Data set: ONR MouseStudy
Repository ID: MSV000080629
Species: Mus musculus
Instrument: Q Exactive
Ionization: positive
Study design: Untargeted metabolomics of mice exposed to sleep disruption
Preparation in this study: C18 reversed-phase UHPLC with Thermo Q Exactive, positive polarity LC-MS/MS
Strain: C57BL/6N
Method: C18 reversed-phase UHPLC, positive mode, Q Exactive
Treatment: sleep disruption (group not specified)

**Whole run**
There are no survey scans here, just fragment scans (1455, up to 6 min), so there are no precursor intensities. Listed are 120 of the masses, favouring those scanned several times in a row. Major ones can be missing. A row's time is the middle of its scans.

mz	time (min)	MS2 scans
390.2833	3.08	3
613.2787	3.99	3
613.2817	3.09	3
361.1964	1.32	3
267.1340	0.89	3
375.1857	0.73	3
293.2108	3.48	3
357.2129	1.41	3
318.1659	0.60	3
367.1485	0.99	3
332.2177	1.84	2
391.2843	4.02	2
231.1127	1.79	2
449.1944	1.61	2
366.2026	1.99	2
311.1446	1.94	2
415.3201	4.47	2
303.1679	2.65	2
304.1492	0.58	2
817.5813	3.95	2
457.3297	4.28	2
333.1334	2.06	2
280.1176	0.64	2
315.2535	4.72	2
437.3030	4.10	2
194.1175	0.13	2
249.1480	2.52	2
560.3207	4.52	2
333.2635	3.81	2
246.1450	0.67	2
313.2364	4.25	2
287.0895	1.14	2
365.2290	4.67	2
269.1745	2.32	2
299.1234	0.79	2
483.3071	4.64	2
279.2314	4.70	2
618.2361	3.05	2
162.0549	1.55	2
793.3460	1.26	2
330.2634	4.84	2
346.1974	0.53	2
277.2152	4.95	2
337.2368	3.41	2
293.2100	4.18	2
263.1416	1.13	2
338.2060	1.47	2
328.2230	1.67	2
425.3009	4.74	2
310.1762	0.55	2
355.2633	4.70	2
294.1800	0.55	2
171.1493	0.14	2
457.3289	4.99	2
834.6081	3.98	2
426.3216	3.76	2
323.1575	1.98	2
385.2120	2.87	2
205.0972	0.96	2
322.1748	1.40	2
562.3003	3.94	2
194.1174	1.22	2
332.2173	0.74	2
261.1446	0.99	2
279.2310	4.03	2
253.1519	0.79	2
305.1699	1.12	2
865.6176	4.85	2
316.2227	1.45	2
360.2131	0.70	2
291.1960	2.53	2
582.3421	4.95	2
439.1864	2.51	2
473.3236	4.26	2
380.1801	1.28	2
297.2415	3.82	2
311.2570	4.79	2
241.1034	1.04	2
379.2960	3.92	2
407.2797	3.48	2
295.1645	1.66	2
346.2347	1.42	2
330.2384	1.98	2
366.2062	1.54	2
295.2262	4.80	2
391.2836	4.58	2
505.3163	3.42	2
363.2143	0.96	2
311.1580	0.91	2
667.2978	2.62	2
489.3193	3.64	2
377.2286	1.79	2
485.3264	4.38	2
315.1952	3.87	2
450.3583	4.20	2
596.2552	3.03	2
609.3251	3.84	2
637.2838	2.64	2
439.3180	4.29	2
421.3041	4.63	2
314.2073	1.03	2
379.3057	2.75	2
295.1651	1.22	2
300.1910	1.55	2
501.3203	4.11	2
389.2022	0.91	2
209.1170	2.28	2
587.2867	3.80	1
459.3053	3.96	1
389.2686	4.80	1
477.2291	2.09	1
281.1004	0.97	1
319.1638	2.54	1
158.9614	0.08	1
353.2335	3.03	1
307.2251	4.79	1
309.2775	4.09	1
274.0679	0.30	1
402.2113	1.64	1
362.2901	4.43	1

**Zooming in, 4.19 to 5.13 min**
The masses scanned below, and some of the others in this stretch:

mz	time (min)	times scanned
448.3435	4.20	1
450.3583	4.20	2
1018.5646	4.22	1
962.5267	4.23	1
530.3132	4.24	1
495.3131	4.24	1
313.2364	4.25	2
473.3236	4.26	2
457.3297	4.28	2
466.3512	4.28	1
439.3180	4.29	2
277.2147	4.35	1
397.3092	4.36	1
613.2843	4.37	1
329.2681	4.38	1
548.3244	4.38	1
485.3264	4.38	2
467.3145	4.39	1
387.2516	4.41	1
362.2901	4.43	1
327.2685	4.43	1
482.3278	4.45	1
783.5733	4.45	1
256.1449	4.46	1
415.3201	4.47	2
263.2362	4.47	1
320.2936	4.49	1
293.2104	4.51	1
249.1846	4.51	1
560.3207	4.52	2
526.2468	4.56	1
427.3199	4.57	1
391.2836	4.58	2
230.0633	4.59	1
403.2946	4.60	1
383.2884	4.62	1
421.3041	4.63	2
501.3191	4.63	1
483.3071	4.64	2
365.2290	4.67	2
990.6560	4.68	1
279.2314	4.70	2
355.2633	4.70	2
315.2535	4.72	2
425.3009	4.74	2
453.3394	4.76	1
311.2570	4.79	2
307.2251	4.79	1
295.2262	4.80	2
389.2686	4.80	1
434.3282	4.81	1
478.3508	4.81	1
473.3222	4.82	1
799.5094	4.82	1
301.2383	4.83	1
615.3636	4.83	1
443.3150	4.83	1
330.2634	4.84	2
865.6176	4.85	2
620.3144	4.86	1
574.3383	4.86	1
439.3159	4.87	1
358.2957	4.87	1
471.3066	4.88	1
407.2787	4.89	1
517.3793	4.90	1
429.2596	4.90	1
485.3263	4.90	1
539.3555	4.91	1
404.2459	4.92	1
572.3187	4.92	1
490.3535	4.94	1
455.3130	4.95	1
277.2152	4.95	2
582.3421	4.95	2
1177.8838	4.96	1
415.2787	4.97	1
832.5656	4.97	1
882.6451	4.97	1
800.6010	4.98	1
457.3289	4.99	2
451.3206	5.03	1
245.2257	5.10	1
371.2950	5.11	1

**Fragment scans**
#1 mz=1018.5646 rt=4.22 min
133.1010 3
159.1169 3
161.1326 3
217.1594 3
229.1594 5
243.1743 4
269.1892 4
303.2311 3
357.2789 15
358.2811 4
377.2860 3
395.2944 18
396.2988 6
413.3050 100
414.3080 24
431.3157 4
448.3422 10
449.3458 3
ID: Ion formula probably C50H84NO20+. Likely class: Steroids and steroid derivatives.
Annotated peaks: 229.1594 C16H21O+; 357.2789 C24H37O2+; 395.2944 C27H39O2+; 413.3050 C27H41O3+; 448.3422 C27H46NO4+

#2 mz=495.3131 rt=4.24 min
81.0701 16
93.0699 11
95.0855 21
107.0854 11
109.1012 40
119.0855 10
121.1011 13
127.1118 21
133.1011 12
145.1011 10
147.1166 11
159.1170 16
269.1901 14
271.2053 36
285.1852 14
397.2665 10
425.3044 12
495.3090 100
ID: Small ions: 159.1170 C12H15+, 147.1166 C11H15+, 145.1011 C11H13+, 119.0855 C9H11+, 109.1012 C8H13+, 107.0854 C8H11+, 95.0855 C7H11+, 93.0699 C7H9+, 81.0701 C6H9+. Tentative formulas, best first: C31H43O5+ 0.09.

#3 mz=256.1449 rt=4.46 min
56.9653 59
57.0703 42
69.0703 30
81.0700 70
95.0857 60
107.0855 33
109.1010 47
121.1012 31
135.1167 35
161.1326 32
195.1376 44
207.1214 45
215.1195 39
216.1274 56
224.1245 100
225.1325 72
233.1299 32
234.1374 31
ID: Small ions: 161.1326 C12H17+, 135.1167 C10H15+, 109.1010 C8H13+, 107.0855 C8H11+, 95.0857 C7H11+, 81.0700 C6H9+, 69.0703 C5H9+, 57.0703 C4H9+.

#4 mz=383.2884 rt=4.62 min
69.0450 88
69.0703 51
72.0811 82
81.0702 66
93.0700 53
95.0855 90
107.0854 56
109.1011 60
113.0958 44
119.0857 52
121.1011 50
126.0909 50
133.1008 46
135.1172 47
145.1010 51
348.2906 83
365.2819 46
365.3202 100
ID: Small ions: 145.1010 C11H13+, 135.1172 C10H15+, 119.0857 C9H11+, 109.1011 C8H13+, 107.0854 C8H11+, 95.0855 C7H11+, 93.0700 C7H9+, 81.0702 C6H9+, 72.0811 C4H10N+, 69.0703 C5H9+, 69.0450 C3H5N2+.

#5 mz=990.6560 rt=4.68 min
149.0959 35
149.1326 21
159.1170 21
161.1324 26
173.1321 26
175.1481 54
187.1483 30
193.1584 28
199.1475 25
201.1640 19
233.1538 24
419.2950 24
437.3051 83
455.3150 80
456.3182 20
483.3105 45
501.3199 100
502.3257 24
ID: Small ions: 173.1321 C13H17+, 161.1324 C12H17+, 159.1170 C12H15+, 149.1326 C11H17+.

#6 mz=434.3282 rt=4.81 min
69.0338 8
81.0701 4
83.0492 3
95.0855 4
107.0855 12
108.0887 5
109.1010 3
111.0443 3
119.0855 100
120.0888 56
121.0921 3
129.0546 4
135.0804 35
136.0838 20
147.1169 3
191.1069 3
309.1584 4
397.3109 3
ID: Ion formula probably C26H44NO4+. This scan alone may not settle the call.
Annotated peaks: 69.0338 C4H5O+; 95.0855 C7H11+; 107.0855 C8H11+; 119.0855 C9H11+; 129.0546 C6H9O3+; 135.0804 C9H11O+

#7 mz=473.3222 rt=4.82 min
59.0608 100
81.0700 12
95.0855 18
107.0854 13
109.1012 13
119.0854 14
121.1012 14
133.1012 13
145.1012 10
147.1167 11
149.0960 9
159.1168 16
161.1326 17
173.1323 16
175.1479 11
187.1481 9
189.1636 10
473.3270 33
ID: Likely formula C29H44O5 ([M+H]+, ion C29H45O5+).
Annotated peaks: 81.0700 C6H9+; 95.0855 C7H11+; 107.0854 C8H11+; 109.1012 C8H13+; 119.0854 C9H11+; 145.1012 C11H13+; 147.1167 C11H15+; 149.0960 C10H13O+; 159.1168 C12H15+; 161.1326 C12H17+; 173.1323 C13H17+; 175.1479 C13H19+; 187.1481 C14H19+; 189.1636 C14H21+; 473.3270 C29H45O5+ precursor

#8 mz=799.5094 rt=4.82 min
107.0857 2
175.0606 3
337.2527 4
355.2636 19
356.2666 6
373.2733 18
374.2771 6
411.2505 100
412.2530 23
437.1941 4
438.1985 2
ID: Ion formula probably C48H72NaO8+.
Annotated peaks: 337.2527 C24H33O+; 355.2636 C24H35O2+

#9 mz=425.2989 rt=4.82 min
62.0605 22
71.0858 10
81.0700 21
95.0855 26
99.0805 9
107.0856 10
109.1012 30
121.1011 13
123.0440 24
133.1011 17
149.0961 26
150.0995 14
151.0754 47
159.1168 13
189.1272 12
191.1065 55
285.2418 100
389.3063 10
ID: Tentative formulas, best first: C23H41N2O5+ 0.63. The first would be C23H40N2O5 as [M+H]+. Assuming C23H41N2O5+: assigned product ions: 285.2418 C17H33O3+, 191.1065 C12H15O2+, 189.1272 C13H17O+, 159.1168 C12H15+, 151.0754 C9H11O2+, 149.0961 C10H13O+, 123.0440 C7H7O2+, 109.1012 C8H13+, 107.0856 C8H11+, 99.0805 C6H11O+, 95.0855 C7H11+, 81.0700 C6H9+, 71.0858 C5H11+, 62.0605 C2H8NO+.

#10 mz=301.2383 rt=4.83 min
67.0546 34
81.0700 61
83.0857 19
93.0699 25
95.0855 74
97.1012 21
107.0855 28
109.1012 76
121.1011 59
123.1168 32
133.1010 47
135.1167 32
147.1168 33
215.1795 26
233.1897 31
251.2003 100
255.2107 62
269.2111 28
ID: Likely formula C17H32O4 ([M+H]+, ion C17H33O4+). This scan alone may not settle the call.
Possible structures for C17H32O4 [M+H]+ (probability): methyl 16-hydroxy-9-oxohexadecanoate, COC(=O)CCCCCCCC(=O)CCCCCCCO: 0.40; methyl 16-hydroxy-8-oxohexadecanoate, COC(=O)CCCCCCC(=O)CCCCCCCCO: 0.04; something else: 0.56
Annotated peaks: 67.0546 C5H7+; 81.0700 C6H9+; 83.0857 C6H11+; 93.0699 C7H9+; 95.0855 C7H11+; 97.1012 C7H13+; 107.0855 C8H11+; 109.1012 C8H13+ (C9H20O4 lost); 123.1168 C9H15+ (C8H18O4 lost); 135.1167 C10H15+; 147.1168 C11H15+; 215.1795 C16H23+; 233.1897 C16H25O+; 251.2003 C16H27O2+; 269.2111 C16H29O3+ (CH4O lost)

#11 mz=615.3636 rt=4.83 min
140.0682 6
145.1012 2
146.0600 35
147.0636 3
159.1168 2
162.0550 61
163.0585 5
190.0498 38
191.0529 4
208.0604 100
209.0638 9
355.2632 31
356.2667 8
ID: Ion formula probably C34H51N2O8+. Likely class: Steroids and steroid derivatives.
Annotated peaks: 146.0600 C9H8NO+; 162.0550 C9H8NO2+; 190.0498 C10H8NO3+; 208.0604 C10H10NO4+; 355.2632 C24H35O2+

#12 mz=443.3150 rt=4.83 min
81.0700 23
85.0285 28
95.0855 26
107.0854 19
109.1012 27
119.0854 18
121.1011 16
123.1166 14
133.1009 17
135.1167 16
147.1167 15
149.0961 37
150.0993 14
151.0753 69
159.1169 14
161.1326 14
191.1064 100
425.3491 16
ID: Likely formula C28H42O4 ([M+H]+, ion C28H43O4+).
Annotated peaks: 81.0700 C6H9+; 85.0285 C4H5O2+; 95.0855 C7H11+; 107.0854 C8H11+; 109.1012 C8H13+; 119.0854 C9H11+; 123.1166 C9H15+; 135.1167 C10H15+; 147.1167 C11H15+; 149.0961 C10H13O+; 151.0753 C9H11O2+; 159.1169 C12H15+; 161.1326 C12H17+; 191.1064 C12H15O2+

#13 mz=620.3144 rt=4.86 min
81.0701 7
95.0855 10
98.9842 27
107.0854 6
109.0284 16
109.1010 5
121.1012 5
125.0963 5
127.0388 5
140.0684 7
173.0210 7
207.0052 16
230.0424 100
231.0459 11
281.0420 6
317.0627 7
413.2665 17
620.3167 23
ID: Small ions: 109.1010 C8H13+, 107.0854 C8H11+, 95.0855 C7H11+, 81.0701 C6H9+.

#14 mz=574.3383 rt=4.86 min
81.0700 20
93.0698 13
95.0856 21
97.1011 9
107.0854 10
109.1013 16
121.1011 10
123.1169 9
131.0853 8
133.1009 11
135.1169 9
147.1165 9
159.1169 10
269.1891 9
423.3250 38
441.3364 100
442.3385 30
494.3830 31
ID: Neutral losses: SO3 to 494.3830. Small ions: 159.1169 C12H15+, 147.1165 C11H15+, 135.1169 C10H15+, 131.0853 C10H11+, 123.1169 C9H15+, 109.1013 C8H13+, 107.0854 C8H11+, 97.1011 C7H13+, 95.0856 C7H11+, 93.0698 C7H9+, 81.0700 C6H9+.

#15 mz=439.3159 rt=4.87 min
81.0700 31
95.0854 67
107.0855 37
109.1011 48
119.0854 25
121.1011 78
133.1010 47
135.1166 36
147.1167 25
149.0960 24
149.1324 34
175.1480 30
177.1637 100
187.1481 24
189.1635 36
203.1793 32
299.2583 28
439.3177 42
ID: Ion formula probably C27H44NaO3+. Another ion of the same compound would help confirm this.
Annotated peaks: 81.0700 C6H9+; 95.0854 C7H11+; 107.0855 C8H11+; 109.1011 C8H13+; 119.0854 C9H11+; 135.1166 C10H15+; 147.1167 C11H15+; 149.0960 C10H13O+; 149.1324 C11H17+; 175.1480 C13H19+; 177.1637 C13H21+; 187.1481 C14H19+; 189.1635 C14H21+; 203.1793 C15H23+; 299.2583 C18H35O3+ (C9H9Na lost); 439.3177 C27H44NaO3+ precursor

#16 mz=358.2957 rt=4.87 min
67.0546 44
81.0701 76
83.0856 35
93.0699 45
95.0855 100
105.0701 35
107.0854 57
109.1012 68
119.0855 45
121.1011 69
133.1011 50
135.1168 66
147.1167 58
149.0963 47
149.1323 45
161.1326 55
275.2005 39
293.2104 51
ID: Likely formula C20H36O4 ([M+NH4]+, ion C20H40NO4+). This scan alone may not settle the call.
Annotated peaks: 67.0546 C5H7+; 81.0701 C6H9+; 83.0856 C6H11+; 93.0699 C7H9+; 95.0855 C7H11+; 105.0701 C8H9+; 107.0854 C8H11+; 109.1012 C8H13+; 119.0855 C9H11+; 135.1168 C10H15+; 147.1167 C11H15+; 149.0963 C10H13O+; 149.1323 C11H17+; 161.1326 C12H17+

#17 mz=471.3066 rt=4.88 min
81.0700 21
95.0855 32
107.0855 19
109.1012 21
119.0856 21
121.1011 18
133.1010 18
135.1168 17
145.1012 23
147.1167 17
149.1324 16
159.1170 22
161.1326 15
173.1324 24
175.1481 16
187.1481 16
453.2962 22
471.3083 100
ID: Ion formula probably C29H43O5+. This scan alone may not settle the call.
Annotated peaks: 81.0700 C6H9+; 95.0855 C7H11+; 107.0855 C8H11+; 109.1012 C8H13+; 119.0856 C9H11+; 135.1168 C10H15+; 145.1012 C11H13+; 147.1167 C11H15+; 149.1324 C11H17+; 159.1170 C12H15+; 161.1326 C12H17+; 173.1324 C13H17+; 175.1481 C13H19+; 187.1481 C14H19+; 471.3083 C29H43O5+ precursor

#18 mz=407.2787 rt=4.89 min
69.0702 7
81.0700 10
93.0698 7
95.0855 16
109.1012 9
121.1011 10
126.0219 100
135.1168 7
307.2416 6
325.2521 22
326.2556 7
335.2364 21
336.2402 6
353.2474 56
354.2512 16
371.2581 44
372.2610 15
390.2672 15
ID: Likely formula C24H38O5 ([M+H]+, ion C24H39O5+). Likely class: Steroids and steroid derivatives.
Annotated peaks: 69.0702 C5H9+; 81.0700 C6H9+; 93.0698 C7H9+; 95.0855 C7H11+; 109.1012 C8H13+; 135.1168 C10H15+; 307.2416 C23H31+; 325.2521 C23H33O+; 335.2364 C24H31O+; 353.2474 C24H33O2+ (3 H2O lost); 371.2581 C24H35O3+ (2 H2O lost)

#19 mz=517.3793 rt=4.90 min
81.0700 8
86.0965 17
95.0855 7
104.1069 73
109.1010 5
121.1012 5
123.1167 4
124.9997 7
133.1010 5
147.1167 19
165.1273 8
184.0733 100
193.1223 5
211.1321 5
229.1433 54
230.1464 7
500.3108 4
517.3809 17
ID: Small ions: 147.1167 C11H15+, 104.1069 C5H14NO+, 95.0855 C7H11+, 86.0965 C5H12N+, 81.0700 C6H9+. Commonly read as 104.1069 (choline), though other structures fit.

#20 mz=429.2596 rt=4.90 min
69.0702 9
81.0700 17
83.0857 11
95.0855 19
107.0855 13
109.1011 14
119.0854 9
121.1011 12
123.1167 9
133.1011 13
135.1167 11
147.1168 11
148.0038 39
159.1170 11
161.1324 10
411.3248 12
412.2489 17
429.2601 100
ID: Comes out with scan 18, and the two masses fit one molecule, C24H38O5, as [M+H]+ there and [M+Na]+ here. That would make the ion C24H38NaO5+.
Annotated peaks: 69.0702 C5H9+; 81.0700 C6H9+; 83.0857 C6H11+; 95.0855 C7H11+; 107.0855 C8H11+; 109.1011 C8H13+; 119.0854 C9H11+; 123.1167 C9H15+; 135.1167 C10H15+; 147.1168 C11H15+; 159.1170 C12H15+; 161.1324 C12H17+; 429.2601 C24H38NaO5+ precursor

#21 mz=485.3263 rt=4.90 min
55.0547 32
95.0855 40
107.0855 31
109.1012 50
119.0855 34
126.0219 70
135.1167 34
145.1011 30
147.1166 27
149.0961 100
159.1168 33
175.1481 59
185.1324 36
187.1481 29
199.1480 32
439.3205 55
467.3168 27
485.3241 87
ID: Neutral losses: H2O to 467.3168, CH2O2 to 439.3205. Small ions: 159.1168 C12H15+, 147.1166 C11H15+, 145.1011 C11H13+, 135.1167 C10H15+, 119.0855 C9H11+, 109.1012 C8H13+, 107.0855 C8H11+, 95.0855 C7H11+, 55.0547 C4H7+.

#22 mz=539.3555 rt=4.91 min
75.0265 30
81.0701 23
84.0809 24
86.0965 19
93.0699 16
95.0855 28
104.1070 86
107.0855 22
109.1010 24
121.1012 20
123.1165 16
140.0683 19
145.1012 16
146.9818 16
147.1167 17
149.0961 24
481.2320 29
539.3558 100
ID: Small ions: 147.1167 C11H15+, 145.1012 C11H13+, 123.1165 C9H15+, 109.1010 C8H13+, 107.0855 C8H11+, 104.1070 C5H14NO+, 95.0855 C7H11+, 93.0699 C7H9+, 86.0965 C5H12N+, 84.0809 C5H10N+, 81.0701 C6H9+. Commonly read as 104.1070 (choline), 86.0965 (leucine or isoleucine immonium), 84.0809 (lysine or pipecolate immonium), though other structures fit.

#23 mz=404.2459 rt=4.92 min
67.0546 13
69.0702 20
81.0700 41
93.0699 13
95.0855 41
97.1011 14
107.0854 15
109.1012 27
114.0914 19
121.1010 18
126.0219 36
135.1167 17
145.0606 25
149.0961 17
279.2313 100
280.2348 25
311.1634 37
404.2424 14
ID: Tentatively the lipid FA 18:2;O amide of taurine (C20H37NO5S, [M+H]+).
Annotated peaks: 67.0546 C5H7+; 69.0702 C5H9+; 81.0700 C6H9+; 93.0699 C7H9+; 95.0855 C7H11+; 97.1011 C7H13+; 107.0854 C8H11+; 109.1012 C8H13+; 114.0914 C6H12NO+; 126.0219 C2H8NO3S+; 135.1167 C10H15+; 149.0961 C10H13O+; 279.2313 C18H31O2+ (C2H7NO3S lost); 404.2424 C20H38NO5S+ precursor

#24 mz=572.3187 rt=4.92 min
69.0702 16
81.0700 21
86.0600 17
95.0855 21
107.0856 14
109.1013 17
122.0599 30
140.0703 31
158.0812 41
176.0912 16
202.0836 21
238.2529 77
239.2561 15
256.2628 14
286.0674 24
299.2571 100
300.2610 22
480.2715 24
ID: Small ions: 109.1013 C8H13+, 107.0856 C8H11+, 95.0855 C7H11+, 86.0600 C4H8NO+, 81.0700 C6H9+, 69.0702 C5H9+. Tentative formulas, best first: C25H51NO11P+ 0.18.

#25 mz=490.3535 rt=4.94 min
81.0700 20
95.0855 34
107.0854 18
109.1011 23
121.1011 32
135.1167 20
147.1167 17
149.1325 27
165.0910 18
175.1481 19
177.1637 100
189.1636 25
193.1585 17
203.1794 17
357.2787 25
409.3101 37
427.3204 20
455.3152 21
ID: Likely formula C29H44O5 ([M+NH4]+, ion C29H48NO5+).
Annotated peaks: 81.0700 C6H9+; 95.0855 C7H11+; 107.0854 C8H11+; 109.1011 C8H13+; 135.1167 C10H15+; 147.1167 C11H15+; 149.1325 C11H17+; 165.0910 C10H13O2+; 175.1481 C13H19+; 177.1637 C13H21+; 189.1636 C14H21+; 193.1585 C13H21O+; 203.1794 C15H23+; 357.2787 C24H37O2+ (C5H11NO3 lost); 409.3101 C28H41O2+; 427.3204 C28H43O3+ (CH5NO2 lost); 455.3152 C29H43O4+ (H2O + NH3 lost)

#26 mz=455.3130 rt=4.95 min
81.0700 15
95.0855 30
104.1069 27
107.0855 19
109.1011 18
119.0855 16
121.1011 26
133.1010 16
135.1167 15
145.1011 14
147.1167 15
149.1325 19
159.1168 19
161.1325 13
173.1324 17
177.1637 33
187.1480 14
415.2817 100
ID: Appears at about the same time as scan 25, and together they fit one molecule, C29H44O5, as [M+NH4]+ there and [M+H-H2O]+ here. That would make the ion C29H43O4+.
Annotated peaks: 81.0700 C6H9+; 95.0855 C7H11+; 107.0855 C8H11+; 109.1011 C8H13+; 119.0855 C9H11+; 135.1167 C10H15+; 145.1011 C11H13+; 147.1167 C11H15+; 149.1325 C11H17+; 159.1168 C12H15+; 161.1325 C12H17+; 173.1324 C13H17+; 177.1637 C13H21+; 187.1480 C14H19+; 415.2817 C26H39O4+ (C3H4 lost)

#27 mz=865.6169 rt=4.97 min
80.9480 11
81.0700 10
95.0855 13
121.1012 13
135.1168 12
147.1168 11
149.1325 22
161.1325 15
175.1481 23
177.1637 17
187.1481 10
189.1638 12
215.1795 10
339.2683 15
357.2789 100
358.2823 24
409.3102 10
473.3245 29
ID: Small ions: 161.1325 C12H17+, 149.1325 C11H17+, 147.1168 C11H15+, 135.1168 C10H15+, 95.0855 C7H11+, 81.0700 C6H9+.

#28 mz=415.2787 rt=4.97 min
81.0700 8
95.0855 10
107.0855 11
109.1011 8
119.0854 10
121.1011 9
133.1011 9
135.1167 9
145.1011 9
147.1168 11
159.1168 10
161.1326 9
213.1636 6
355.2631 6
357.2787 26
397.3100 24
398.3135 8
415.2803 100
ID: Likely Deoxycholic acid, CC(CCC(=O)O)C1CCC2C3CCC4CC(O)CCC4(C)C3CC(O)C12C or a close isomer (C24H40O4, [M+Na]+).
Possible structures for C24H40O4 [M+Na]+ (probability): Deoxycholic acid, CC(CCC(=O)O)C1CCC2C3CCC4CC(O)CCC4(C)C3CC(O)C12C: 0.11; 1beta,3alpha-Dihydroxy-5beta-cholan-24-oic Acid, CC(CCC(=O)O)C1CCC2C3CCC4CC(O)CC(O)C4(C)C3CCC12C: 0.10; CC(CCC(=O)O)C1CCC2C3CCC4CC(O)CCC4(C)C3C(O)CC12C: 0.09; COC(=O)CC(C)C1CCC2C3C(O)CC4CC(O)CCC4(C)C3CCC12C: 0.06; CC(CCC(=O)O)C1CCC2C3C(CCC12C)C1(C)CCCCC1CC3(O)O: 0.06; something else: 0.58
Annotated peaks: 81.0700 C6H9+; 95.0855 C7H11+; 107.0855 C8H11+; 109.1011 C8H13+; 119.0854 C9H11+; 135.1167 C10H15+; 145.1011 C11H13+; 147.1168 C11H15+; 159.1168 C12H15+; 161.1326 C12H17+; 213.1636 C16H21+; 355.2631 C24H35O2+; 415.2803 C24H40NaO4+ precursor

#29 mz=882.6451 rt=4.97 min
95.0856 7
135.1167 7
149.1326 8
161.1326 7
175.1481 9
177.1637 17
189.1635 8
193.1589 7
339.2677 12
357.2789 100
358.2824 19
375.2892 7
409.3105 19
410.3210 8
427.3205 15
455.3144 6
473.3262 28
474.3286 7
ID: Ion formula probably C53H88NO9+.
Annotated peaks: 95.0856 C7H11+; 135.1167 C10H15+; 149.1326 C11H17+; 161.1326 C12H17+; 175.1481 C13H19+; 177.1637 C13H21+; 189.1635 C14H21+; 193.1589 C13H21O+; 339.2677 C24H35O+; 357.2789 C24H37O2+; 375.2892 C24H39O3+; 409.3105 C28H41O2+; 427.3205 C28H43O3+; 455.3144 C29H43O4+; 473.3262 C29H45O5+

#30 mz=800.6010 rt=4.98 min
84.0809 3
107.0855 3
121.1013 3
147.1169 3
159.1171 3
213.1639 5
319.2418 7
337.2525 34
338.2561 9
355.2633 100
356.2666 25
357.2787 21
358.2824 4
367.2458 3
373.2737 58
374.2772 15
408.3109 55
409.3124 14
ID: Ion formula probably C48H82NO8+. Another ion of the same compound would help confirm this.
Annotated peaks: 213.1639 C16H21+; 319.2418 C24H31+; 337.2525 C24H33O+; 355.2633 C24H35O2+; 357.2787 C24H37O2+; 373.2737 C24H37O3+; 408.3109 C24H42NO4+

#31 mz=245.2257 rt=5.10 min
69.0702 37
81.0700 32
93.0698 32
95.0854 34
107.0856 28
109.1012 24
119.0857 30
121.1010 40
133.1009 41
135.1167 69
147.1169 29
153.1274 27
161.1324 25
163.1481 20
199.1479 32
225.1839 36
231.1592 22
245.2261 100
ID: Small ions: 163.1481 C12H19+, 161.1324 C12H17+, 147.1169 C11H15+, 135.1167 C10H15+, 119.0857 C9H11+, 109.1012 C8H13+, 107.0856 C8H11+, 95.0854 C7H11+, 93.0698 C7H9+, 81.0700 C6H9+, 69.0702 C5H9+.

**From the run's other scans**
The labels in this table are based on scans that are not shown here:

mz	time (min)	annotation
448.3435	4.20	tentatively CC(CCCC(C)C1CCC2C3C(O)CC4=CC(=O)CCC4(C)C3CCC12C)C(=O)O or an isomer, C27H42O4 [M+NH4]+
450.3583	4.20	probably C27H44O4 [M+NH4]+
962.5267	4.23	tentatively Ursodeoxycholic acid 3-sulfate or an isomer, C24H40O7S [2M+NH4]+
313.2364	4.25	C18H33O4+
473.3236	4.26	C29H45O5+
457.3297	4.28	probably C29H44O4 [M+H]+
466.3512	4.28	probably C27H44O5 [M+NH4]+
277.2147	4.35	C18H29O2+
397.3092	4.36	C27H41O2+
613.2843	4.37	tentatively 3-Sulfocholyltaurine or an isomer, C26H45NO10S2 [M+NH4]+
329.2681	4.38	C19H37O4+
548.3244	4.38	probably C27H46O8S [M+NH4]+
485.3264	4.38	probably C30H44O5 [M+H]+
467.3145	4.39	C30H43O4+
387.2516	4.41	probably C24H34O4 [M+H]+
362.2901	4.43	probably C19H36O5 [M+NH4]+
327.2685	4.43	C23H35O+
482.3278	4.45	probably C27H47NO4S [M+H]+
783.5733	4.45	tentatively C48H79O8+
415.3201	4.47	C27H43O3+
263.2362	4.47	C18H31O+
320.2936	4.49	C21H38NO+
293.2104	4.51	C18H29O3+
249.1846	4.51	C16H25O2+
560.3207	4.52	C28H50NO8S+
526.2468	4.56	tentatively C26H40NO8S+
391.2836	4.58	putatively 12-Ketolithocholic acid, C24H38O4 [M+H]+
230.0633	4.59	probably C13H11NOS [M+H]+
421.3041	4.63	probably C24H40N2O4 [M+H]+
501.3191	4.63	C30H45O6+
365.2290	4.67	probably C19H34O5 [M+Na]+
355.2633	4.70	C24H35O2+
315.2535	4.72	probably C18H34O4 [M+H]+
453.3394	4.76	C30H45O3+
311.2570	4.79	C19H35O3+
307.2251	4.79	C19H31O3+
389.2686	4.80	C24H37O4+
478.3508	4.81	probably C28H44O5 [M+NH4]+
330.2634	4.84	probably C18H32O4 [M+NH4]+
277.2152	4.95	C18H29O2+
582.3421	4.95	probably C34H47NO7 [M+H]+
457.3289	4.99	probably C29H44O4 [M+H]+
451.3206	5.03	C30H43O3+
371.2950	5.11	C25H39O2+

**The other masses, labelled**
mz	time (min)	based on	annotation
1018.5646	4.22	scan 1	tentatively C50H84NO20+
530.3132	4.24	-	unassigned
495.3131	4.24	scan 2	unassigned
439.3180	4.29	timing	probably [M+H-H2O]+ of the molecule that gives 457.3297 (C29H44O4)
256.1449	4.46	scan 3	unassigned
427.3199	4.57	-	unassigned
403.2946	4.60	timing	probably [M+H-H2O]+ of the molecule that gives 421.3041 (C24H40N2O4)
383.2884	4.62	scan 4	unassigned
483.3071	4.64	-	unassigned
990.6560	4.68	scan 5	unassigned
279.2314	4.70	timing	probably [M+H-2H2O]+ of the molecule that gives 315.2535 (C18H34O4)
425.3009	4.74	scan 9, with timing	probably [M+H-2H2O]+ of the molecule that gives 478.3508 (C28H44O5)
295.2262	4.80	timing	probably [M+H-H2O]+ of the molecule that gives 330.2634 (C18H32O4)
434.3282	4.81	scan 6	tentatively C26H44NO4+
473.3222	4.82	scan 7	probably C29H44O5 [M+H]+
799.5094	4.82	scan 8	tentatively C48H72NaO8+
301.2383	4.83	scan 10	probably C17H32O4 [M+H]+
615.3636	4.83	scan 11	tentatively C34H51N2O8+
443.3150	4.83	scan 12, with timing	probably [M+H-H2O]+ of the molecule that gives 478.3508 (C28H44O5)
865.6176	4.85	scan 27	unassigned
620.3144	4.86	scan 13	unassigned
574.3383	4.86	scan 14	unassigned
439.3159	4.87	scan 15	tentatively C27H44NaO3+
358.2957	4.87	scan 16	probably C20H36O4 [M+NH4]+
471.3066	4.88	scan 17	tentatively C29H43O5+
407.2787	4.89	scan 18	probably C24H38O5 [M+H]+
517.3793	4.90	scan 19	unassigned
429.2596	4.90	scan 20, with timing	probably [M+Na]+ of the molecule that gives 407.2787 (C24H38O5)
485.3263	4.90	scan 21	unassigned
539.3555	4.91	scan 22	unassigned
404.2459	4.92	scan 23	tentatively FA 18:2;O amide of taurine, C20H37NO5S [M+H]+
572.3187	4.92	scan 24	unassigned
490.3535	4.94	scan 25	probably C29H44O5 [M+NH4]+
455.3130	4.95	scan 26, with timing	probably [M+H-H2O]+ of the molecule that gives 490.3535 (C29H44O5)
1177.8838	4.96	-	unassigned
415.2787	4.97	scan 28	likely Deoxycholic acid or an isomer, C24H40O4 [M+Na]+
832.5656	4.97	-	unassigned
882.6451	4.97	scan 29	tentatively C53H88NO9+
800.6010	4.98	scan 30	tentatively C48H82NO8+
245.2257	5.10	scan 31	unassigned

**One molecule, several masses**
- At 4.28 min, 2 masses probably come from one molecule, C29H44O4: 457.3297 [M+H]+ and 439.3180 [M+H-H2O]+.
- At 4.63 min, 2 masses probably come from one molecule, C24H40N2O4: 421.3041 [M+H]+ and 403.2946 [M+H-H2O]+.
- At 4.72 min, 2 masses probably come from one molecule, C18H34O4: 315.2535 [M+H]+ and 279.2314 [M+H-2H2O]+.
- At 4.81 min, 3 masses probably come from one molecule, C28H44O5: 478.3508 [M+NH4]+, 443.3150 [M+H-H2O]+ and 425.3009 [M+H-2H2O]+.
- At 4.84 min, 2 masses probably come from one molecule, C18H32O4: 330.2634 [M+NH4]+ and 295.2262 [M+H-H2O]+.
- At 4.89 min, 2 masses probably come from one molecule, C24H38O5: 407.2787 [M+H]+ and 429.2596 [M+Na]+.
- At 4.94 min, 2 masses probably come from one molecule, C29H44O5: 490.3535 [M+NH4]+ and 455.3130 [M+H-H2O]+.